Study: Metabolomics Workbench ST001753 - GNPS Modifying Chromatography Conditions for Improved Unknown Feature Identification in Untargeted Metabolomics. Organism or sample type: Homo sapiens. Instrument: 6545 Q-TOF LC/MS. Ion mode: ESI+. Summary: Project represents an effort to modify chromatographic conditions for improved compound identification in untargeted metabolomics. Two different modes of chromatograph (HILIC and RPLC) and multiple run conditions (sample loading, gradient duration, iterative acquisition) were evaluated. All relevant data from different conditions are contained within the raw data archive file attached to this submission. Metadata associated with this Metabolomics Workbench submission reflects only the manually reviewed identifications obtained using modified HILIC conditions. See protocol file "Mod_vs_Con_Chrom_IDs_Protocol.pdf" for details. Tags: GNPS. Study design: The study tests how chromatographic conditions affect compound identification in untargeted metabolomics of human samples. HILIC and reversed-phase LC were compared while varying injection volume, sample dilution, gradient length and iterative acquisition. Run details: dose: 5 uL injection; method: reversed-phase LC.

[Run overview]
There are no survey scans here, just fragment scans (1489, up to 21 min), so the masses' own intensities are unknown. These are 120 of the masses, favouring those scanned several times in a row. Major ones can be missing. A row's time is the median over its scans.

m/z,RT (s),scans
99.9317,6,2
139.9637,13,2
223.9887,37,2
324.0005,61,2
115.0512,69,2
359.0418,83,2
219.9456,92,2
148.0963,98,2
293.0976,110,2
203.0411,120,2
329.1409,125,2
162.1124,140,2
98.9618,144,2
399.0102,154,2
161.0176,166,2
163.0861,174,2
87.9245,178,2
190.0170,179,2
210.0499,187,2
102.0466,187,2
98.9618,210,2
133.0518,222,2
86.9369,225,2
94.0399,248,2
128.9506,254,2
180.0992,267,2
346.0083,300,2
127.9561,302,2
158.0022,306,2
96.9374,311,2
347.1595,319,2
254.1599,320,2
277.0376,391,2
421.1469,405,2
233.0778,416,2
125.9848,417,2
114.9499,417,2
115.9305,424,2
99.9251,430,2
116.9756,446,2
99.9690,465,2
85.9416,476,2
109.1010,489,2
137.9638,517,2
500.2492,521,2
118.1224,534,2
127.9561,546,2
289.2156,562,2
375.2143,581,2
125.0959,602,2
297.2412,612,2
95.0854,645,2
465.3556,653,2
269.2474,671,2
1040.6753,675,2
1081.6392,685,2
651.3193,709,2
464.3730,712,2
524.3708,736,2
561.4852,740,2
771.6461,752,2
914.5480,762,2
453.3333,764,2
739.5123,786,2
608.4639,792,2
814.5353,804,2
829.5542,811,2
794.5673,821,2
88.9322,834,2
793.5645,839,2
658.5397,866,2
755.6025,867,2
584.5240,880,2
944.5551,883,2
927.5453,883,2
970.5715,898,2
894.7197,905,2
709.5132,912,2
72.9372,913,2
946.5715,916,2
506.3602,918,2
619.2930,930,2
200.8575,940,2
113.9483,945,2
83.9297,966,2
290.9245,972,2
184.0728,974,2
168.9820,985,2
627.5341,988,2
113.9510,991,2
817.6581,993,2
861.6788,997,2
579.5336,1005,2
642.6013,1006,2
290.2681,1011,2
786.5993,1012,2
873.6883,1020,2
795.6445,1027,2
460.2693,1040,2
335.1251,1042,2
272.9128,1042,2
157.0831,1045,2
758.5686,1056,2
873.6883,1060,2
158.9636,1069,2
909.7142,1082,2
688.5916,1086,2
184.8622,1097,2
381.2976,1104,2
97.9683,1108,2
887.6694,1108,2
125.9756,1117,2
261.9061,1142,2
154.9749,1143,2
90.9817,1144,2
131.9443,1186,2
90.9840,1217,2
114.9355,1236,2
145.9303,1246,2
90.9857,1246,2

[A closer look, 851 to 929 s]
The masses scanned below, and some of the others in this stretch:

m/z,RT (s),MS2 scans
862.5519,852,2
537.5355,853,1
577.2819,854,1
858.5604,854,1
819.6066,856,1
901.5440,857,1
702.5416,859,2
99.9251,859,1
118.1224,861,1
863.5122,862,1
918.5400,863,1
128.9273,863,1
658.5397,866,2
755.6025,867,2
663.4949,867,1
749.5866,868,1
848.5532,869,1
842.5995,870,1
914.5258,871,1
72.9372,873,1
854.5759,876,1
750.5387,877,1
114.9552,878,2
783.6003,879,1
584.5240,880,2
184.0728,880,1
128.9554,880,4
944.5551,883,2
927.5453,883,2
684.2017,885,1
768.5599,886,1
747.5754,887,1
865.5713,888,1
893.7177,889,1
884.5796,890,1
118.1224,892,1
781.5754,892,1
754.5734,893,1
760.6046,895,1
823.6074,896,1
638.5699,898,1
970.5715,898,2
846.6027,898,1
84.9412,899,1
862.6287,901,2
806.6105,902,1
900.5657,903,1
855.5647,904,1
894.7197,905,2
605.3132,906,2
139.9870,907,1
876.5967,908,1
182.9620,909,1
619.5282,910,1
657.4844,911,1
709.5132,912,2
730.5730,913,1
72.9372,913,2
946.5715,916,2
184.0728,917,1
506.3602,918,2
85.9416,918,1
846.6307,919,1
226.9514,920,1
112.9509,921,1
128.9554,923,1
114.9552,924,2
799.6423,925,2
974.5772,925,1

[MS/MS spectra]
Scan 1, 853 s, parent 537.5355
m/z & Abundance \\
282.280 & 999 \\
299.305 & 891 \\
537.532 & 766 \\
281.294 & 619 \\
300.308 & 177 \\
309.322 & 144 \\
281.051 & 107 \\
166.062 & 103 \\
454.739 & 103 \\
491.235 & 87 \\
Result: Ion formula probably C34H69N2O2+. This spectrum alone may not be enough to confirm it.
Peaks:
m/z 537.532 precursor
m/z 299.305 C18H39N2O+
m/z 282.280 C18H36NO+
m/z 281.294 C18H37N2+
Chance of each structure for C34H68N2O2 [M+H]+:
N-[2-(hexadecanoylamino)ethyl]hexadecanamide, CCCCCCCCCCCCCCCC(=O)NCCNC(=O)CCCCCCCCCCCCCCC: 42%
none of these: 58%

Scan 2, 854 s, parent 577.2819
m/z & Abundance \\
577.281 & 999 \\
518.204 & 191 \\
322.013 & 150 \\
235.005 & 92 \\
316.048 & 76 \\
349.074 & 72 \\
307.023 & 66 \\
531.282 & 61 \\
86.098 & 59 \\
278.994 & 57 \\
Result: Formula: undetermined. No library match.

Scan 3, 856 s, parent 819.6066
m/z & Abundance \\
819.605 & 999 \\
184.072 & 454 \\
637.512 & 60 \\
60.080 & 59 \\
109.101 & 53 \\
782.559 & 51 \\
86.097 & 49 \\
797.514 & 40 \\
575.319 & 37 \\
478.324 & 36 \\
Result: Tentatively the lipid PC O-40:7 (C48H84NO7P, [M+H]+). What was isolated is the M+1 isotope of that ion.

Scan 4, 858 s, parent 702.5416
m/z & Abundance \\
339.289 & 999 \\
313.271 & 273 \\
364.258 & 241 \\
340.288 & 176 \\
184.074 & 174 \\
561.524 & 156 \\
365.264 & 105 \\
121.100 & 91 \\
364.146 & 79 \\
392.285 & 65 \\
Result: Ion formula C39H77NO7P+; adduct and structure open. Likely class: Glycerophospholipids.
Peaks:
m/z 561.524 C37H69O3+
m/z 364.258 C18H39NO4P+
m/z 339.289 C21H39O3+
m/z 313.271 C19H37O3+
m/z 184.074 C5H15NO4P+
m/z 121.100 C9H13+

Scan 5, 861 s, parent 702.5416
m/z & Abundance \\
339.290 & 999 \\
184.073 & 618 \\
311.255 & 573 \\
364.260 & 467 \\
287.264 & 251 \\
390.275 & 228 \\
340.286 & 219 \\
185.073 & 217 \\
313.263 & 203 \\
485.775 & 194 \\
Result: Ion formula C39H77NO7P+; adduct and structure open. Likely class: Glycerophospholipids.
Peaks:
m/z 390.275 C20H41NO4P+
m/z 340.286 C20H38NO3+
m/z 339.290 C21H39O3+
m/z 184.073 C5H15NO4P+

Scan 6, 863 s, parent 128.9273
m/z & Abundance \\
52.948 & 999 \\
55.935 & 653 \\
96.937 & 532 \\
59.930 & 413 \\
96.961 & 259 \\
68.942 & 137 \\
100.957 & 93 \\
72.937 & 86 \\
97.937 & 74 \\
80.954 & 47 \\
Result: Likely inorganic or metal-containing ion.

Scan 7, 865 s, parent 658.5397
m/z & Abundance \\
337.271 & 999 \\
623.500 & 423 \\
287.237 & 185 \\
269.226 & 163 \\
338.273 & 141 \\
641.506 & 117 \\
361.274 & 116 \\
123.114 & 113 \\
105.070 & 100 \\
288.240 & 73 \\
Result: diacylglycerol; DG 18:2_20:4; C41H68O5; [M+NH4]+.
Peaks:
m/z 623.500 C41H67O4+
m/z 361.274 C23H37O3+
m/z 337.271 C21H37O3+
m/z 287.237 C20H31O+
m/z 269.226 C20H29+
m/z 105.070 C8H9+

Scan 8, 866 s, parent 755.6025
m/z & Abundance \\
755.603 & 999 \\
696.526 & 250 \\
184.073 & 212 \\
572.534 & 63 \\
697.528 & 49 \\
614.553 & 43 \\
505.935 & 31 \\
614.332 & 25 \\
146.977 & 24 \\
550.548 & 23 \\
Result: Ion C41H85N2NaO6P+, likely [M+Na]+ of C41H85N2O6P; structure open.
Peaks:
m/z 755.603 precursor
m/z 696.526 C38H76NNaO6P+
m/z 614.553 C40H72NO3+

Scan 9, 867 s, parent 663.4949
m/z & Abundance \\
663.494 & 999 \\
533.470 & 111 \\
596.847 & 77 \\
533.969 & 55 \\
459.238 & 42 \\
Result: Comes out with scan 7, and the two masses fit one molecule, C41H68O5, as [M+NH4]+ there and [M+Na]+ here. The ion is then C41H68NaO5+.

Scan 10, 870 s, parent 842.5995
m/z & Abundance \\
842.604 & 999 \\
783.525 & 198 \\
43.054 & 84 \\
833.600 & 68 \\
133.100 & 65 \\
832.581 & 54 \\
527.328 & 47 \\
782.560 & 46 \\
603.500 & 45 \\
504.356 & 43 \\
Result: Mass differences fit C3H9N to 783.525. Small ions: 43.054 C3H7+. Formula: undetermined. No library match.

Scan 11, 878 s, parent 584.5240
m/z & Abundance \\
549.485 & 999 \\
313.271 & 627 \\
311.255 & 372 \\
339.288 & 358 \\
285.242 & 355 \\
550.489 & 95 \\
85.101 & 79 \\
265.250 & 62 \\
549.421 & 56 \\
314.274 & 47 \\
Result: Fragments are those of a diacylglycerol. Mass fits DG 32:1, C35H66O5, as [M+NH4]+. Sum composition; the individual chains are not resolved.
Peaks:
m/z 549.485 C35H65O4+
m/z 339.288 C21H39O3+
m/z 313.271 C19H37O3+
m/z 311.255 C19H35O3+
m/z 285.242 C17H33O3+
m/z 85.101 C6H13+

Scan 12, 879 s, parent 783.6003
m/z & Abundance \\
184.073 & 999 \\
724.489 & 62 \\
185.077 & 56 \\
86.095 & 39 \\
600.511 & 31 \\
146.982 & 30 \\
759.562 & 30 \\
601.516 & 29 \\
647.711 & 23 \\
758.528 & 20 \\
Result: Ion formula C44H84N2O7P+; adduct and structure open. Another ion of the same compound would help confirm this.
Peaks:
m/z 184.073 C5H15NO4P+

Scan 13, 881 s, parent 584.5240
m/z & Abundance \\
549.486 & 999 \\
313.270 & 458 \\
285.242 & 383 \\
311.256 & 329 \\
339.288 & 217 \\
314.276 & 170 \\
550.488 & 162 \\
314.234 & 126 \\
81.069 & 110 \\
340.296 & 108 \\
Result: Lipid: DG 32:1 (C35H66O5, [M+NH4]+). Sum composition; the individual chains are not resolved.
Peaks:
m/z 549.486 C35H65O4+
m/z 339.288 C21H39O3+
m/z 314.234 C17H32NO4+
m/z 311.256 C19H35O3+
m/z 285.242 C17H33O3+
m/z 81.069 C6H9+

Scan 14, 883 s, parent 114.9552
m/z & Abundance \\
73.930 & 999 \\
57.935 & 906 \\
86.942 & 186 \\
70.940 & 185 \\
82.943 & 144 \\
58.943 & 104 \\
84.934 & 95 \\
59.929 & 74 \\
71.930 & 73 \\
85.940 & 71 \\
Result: Likely inorganic or metal-containing ion.

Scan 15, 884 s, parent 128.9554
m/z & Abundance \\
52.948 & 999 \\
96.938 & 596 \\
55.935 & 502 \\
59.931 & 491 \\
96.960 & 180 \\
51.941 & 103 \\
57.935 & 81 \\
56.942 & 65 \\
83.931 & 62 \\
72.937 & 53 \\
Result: Likely inorganic or metal-containing ion.

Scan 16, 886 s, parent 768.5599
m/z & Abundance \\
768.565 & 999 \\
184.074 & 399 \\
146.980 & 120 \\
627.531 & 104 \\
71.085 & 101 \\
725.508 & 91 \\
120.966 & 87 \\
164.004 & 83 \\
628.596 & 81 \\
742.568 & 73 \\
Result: Small ions: 71.085 C5H11+. Formula: undetermined. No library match.

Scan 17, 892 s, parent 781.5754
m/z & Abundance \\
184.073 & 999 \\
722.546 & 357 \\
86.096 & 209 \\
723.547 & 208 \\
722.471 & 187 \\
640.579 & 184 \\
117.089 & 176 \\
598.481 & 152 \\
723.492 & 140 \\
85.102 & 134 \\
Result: Small ions: 86.096 C5H12N+. Formula: undetermined. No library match.

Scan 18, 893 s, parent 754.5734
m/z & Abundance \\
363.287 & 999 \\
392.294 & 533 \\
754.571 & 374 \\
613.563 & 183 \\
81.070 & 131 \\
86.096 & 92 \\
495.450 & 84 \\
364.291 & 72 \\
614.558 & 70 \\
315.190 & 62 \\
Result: Ion formula C43H81NO7P+; adduct and structure open. Likely class: Glycerophospholipids.
Peaks:
m/z 754.571 precursor
m/z 614.558 C37H77NO3P+
m/z 363.287 C23H39O3+
m/z 86.096 C5H12N+
m/z 81.070 C6H9+

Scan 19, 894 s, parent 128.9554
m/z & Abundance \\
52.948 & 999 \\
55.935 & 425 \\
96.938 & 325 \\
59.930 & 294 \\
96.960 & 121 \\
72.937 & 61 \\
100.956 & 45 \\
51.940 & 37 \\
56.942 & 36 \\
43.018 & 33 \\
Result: Likely inorganic or metal-containing ion.

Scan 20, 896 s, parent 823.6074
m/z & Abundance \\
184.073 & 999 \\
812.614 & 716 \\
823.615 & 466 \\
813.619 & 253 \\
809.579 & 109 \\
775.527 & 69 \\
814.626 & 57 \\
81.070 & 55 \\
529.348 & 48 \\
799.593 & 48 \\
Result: Ion formula probably C47H85NO8P+. What was isolated is the M+1 isotope of that ion.

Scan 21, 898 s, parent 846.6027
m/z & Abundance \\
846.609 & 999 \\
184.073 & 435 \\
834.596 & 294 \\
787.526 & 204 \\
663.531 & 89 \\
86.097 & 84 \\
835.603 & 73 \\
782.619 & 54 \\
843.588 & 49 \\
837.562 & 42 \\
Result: Mass differences fit C3H9N to 787.526. Small ions: 86.097 C5H12N+. Formula: undetermined. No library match.

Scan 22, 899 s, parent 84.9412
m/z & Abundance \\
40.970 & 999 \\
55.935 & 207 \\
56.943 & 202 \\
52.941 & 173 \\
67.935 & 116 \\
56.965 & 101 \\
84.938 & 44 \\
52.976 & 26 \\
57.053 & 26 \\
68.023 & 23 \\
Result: Likely inorganic or metal-containing ion.

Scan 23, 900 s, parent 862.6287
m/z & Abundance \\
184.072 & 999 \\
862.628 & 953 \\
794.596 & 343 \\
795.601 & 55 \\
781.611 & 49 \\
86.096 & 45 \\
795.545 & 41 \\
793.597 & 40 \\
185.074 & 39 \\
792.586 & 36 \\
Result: phosphatidylcholine; PC 42:6; C50H88NO8P; [M+H]+.
Peaks:
m/z 862.628 precursor
m/z 781.611 C46H86O7P+
m/z 184.072 C5H15NO4P+
m/z 86.096 C5H12N+

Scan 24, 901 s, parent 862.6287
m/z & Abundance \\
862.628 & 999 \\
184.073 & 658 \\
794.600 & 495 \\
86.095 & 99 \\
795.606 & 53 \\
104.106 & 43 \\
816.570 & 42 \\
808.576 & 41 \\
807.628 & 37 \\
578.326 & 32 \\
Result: Ion C50H89NO8P+, likely [M+H]+ of C50H88NO8P; structure open.
Peaks:
m/z 862.628 precursor
m/z 807.628 C48H88O7P+
m/z 794.600 C46H85NO7P+
m/z 578.326 C31H49NO7P+
m/z 184.073 C5H15NO4P+
m/z 104.106 C5H14NO+
m/z 86.095 C5H12N+

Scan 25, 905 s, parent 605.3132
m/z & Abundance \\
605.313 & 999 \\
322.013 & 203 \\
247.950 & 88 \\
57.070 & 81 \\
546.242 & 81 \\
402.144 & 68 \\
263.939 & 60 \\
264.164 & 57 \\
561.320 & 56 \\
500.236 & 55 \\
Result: Mass differences fit CO2 to 561.320. Small ions: 57.070 C4H9+. Formula: undetermined. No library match.

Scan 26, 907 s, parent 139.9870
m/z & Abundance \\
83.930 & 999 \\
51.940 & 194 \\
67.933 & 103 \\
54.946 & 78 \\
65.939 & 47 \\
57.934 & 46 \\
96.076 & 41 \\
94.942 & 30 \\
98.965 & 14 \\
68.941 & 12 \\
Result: Likely inorganic or metal-containing ion.

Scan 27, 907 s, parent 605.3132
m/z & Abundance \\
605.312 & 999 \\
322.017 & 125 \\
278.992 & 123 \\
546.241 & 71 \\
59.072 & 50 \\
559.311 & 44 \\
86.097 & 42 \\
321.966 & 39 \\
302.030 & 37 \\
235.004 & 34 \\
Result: Mass differences fit C3H9N to 546.241. Small ions: 86.097 C5H12N+. Formula: undetermined. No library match.

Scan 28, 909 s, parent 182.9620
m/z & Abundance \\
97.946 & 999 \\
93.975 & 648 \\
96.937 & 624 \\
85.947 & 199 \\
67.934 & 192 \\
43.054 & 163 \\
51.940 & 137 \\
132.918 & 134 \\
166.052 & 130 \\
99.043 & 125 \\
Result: Likely inorganic or metal-containing ion.

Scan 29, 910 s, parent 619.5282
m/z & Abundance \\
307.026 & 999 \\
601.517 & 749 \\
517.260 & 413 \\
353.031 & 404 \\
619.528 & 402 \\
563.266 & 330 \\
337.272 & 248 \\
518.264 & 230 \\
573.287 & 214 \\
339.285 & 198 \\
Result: Mass differences fit H2O to 601.517. Formula: undetermined. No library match.

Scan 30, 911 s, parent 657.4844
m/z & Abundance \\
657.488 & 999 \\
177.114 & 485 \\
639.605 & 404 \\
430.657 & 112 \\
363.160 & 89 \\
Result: Ion formula probably C39H70KO5+. Another ion of the same compound would help confirm this.

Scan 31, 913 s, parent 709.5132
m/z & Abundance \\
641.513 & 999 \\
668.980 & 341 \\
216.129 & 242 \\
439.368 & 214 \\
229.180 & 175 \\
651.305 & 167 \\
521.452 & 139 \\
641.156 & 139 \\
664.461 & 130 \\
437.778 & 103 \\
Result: Tentatively the lipid PS O-30:1 (C36H70NO9P, [M+NH4]+).
Peaks:
m/z 229.180 C13H25O3+

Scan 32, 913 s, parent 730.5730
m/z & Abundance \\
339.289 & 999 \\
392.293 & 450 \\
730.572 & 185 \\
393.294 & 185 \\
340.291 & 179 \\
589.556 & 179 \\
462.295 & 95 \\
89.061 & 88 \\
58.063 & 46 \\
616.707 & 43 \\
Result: Ion C41H81NO7P+, likely [M+H]+ of C41H80NO7P; structure open. Likely class: Glycerophospholipids.
Peaks:
m/z 730.572 precursor
m/z 589.556 C39H73O3+
m/z 462.295 C23H45NO6P+
m/z 339.289 C21H39O3+

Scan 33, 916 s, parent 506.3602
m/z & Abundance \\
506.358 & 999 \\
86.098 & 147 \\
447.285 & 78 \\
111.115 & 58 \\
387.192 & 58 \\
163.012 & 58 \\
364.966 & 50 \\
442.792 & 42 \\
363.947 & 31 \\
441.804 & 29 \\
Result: Ion formula C26H53NO6P+; adduct and structure open.

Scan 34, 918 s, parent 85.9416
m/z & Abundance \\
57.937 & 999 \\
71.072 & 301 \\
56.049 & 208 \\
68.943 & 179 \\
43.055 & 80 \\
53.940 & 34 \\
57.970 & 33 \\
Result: Formula: undetermined. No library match.

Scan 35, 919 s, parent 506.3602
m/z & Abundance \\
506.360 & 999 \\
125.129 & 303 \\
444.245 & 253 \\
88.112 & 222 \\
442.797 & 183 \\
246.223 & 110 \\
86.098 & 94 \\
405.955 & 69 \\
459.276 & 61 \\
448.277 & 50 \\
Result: Ion formula probably C26H53NO6P+.

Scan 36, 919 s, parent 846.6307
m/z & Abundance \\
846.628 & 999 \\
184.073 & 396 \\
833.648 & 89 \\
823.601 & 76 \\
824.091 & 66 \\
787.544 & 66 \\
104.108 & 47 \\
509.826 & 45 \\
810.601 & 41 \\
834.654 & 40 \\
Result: Formula: undetermined. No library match.

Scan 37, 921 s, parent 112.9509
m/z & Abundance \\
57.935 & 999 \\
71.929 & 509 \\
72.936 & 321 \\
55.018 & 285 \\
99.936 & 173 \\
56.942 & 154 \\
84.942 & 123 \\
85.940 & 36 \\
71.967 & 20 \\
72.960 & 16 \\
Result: Likely inorganic or metal-containing ion.

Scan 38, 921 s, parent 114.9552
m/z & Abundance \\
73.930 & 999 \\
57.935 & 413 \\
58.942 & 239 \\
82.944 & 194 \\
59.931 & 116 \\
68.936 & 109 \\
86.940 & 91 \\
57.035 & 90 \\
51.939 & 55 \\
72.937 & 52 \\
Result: Likely inorganic or metal-containing ion.

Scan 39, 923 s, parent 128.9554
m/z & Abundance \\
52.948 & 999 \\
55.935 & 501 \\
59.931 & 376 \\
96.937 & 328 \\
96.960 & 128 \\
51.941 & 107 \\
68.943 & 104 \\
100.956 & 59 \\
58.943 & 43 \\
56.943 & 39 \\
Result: Likely inorganic or metal-containing ion.

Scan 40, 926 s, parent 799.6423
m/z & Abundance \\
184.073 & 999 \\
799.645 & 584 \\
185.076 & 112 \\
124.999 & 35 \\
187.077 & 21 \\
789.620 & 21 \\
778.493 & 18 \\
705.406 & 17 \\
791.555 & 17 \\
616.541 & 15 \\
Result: Lipid PC O-38:3 (C46H88NO7P, [M+H]+); chains and positions are not fixed. What was isolated is the M+1 isotope of that ion.

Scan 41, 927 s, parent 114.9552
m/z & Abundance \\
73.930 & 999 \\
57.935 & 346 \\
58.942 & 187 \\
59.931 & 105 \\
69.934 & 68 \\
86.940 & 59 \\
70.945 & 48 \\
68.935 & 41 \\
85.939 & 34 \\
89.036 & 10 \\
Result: Likely inorganic or metal-containing ion.

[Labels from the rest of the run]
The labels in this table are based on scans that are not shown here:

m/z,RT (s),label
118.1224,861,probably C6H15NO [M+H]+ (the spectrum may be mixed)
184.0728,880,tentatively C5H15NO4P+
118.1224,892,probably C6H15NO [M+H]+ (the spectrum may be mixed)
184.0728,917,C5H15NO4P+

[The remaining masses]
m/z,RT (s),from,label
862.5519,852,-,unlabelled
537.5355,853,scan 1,tentatively C34H69N2O2+
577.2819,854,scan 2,unlabelled
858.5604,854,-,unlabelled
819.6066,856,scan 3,perhaps an isotope peak of C48H85NO7P+
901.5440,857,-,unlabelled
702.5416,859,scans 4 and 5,C39H77NO7P+
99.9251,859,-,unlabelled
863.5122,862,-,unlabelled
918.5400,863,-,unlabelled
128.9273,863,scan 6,probably an inorganic or metal-containing ion
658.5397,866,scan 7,"DG 18:2_20:4, C41H68O5 [M+NH4]+"
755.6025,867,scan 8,probably C41H85N2O6P [M+Na]+
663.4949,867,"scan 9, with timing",probably [M+Na]+ of the molecule that gives 658.5397 (DG 18:2_20:4)
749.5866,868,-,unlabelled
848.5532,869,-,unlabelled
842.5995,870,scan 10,unlabelled
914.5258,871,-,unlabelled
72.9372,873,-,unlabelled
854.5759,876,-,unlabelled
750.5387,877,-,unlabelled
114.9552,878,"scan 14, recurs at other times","probably an inorganic or metal-containing ion (perhaps background, or a peak's tail)"
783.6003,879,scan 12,probably C44H84N2O7P+
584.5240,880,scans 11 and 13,"DG 32:1, C35H66O5 [M+NH4]+"
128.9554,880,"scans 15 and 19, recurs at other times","probably an inorganic or metal-containing ion (perhaps background, or a peak's tail)"
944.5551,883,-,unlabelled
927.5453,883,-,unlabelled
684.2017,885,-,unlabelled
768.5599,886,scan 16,unlabelled
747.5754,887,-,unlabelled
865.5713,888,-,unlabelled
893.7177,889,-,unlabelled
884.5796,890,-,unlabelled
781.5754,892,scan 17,unlabelled
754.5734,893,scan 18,C43H81NO7P+
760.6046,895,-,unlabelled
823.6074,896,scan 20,perhaps an isotope peak of C47H85NO8P+
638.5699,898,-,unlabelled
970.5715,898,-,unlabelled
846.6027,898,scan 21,unlabelled
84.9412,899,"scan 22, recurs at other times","probably an inorganic or metal-containing ion (perhaps background, or a peak's tail)"
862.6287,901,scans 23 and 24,"PC 42:6, C50H88NO8P [M+H]+"
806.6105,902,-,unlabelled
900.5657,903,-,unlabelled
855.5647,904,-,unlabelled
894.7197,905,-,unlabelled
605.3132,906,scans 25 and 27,unlabelled
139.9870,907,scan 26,probably an inorganic or metal-containing ion
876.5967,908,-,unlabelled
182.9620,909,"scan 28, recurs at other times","probably an inorganic or metal-containing ion (perhaps background, or a peak's tail)"
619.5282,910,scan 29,unlabelled
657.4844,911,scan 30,tentatively C39H70KO5+
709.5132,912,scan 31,"tentatively PS O-30:1, C36H70NO9P [M+NH4]+"
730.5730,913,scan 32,probably C41H80NO7P [M+H]+
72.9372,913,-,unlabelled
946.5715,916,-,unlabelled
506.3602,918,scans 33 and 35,probably C26H53NO6P+
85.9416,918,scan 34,unlabelled
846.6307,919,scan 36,unlabelled
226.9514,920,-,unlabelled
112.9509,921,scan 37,probably an inorganic or metal-containing ion
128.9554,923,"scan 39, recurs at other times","probably an inorganic or metal-containing ion (perhaps background, or a peak's tail)"
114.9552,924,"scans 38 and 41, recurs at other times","probably an inorganic or metal-containing ion (perhaps background, or a peak's tail)"
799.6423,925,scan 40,perhaps an isotope peak of C46H89NO7P+
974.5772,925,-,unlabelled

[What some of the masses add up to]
- At 866 s, 2 masses probably come from one molecule, DG 18:2_20:4 (C41H68O5): 658.5397 [M+NH4]+ and 663.4949 [M+Na]+.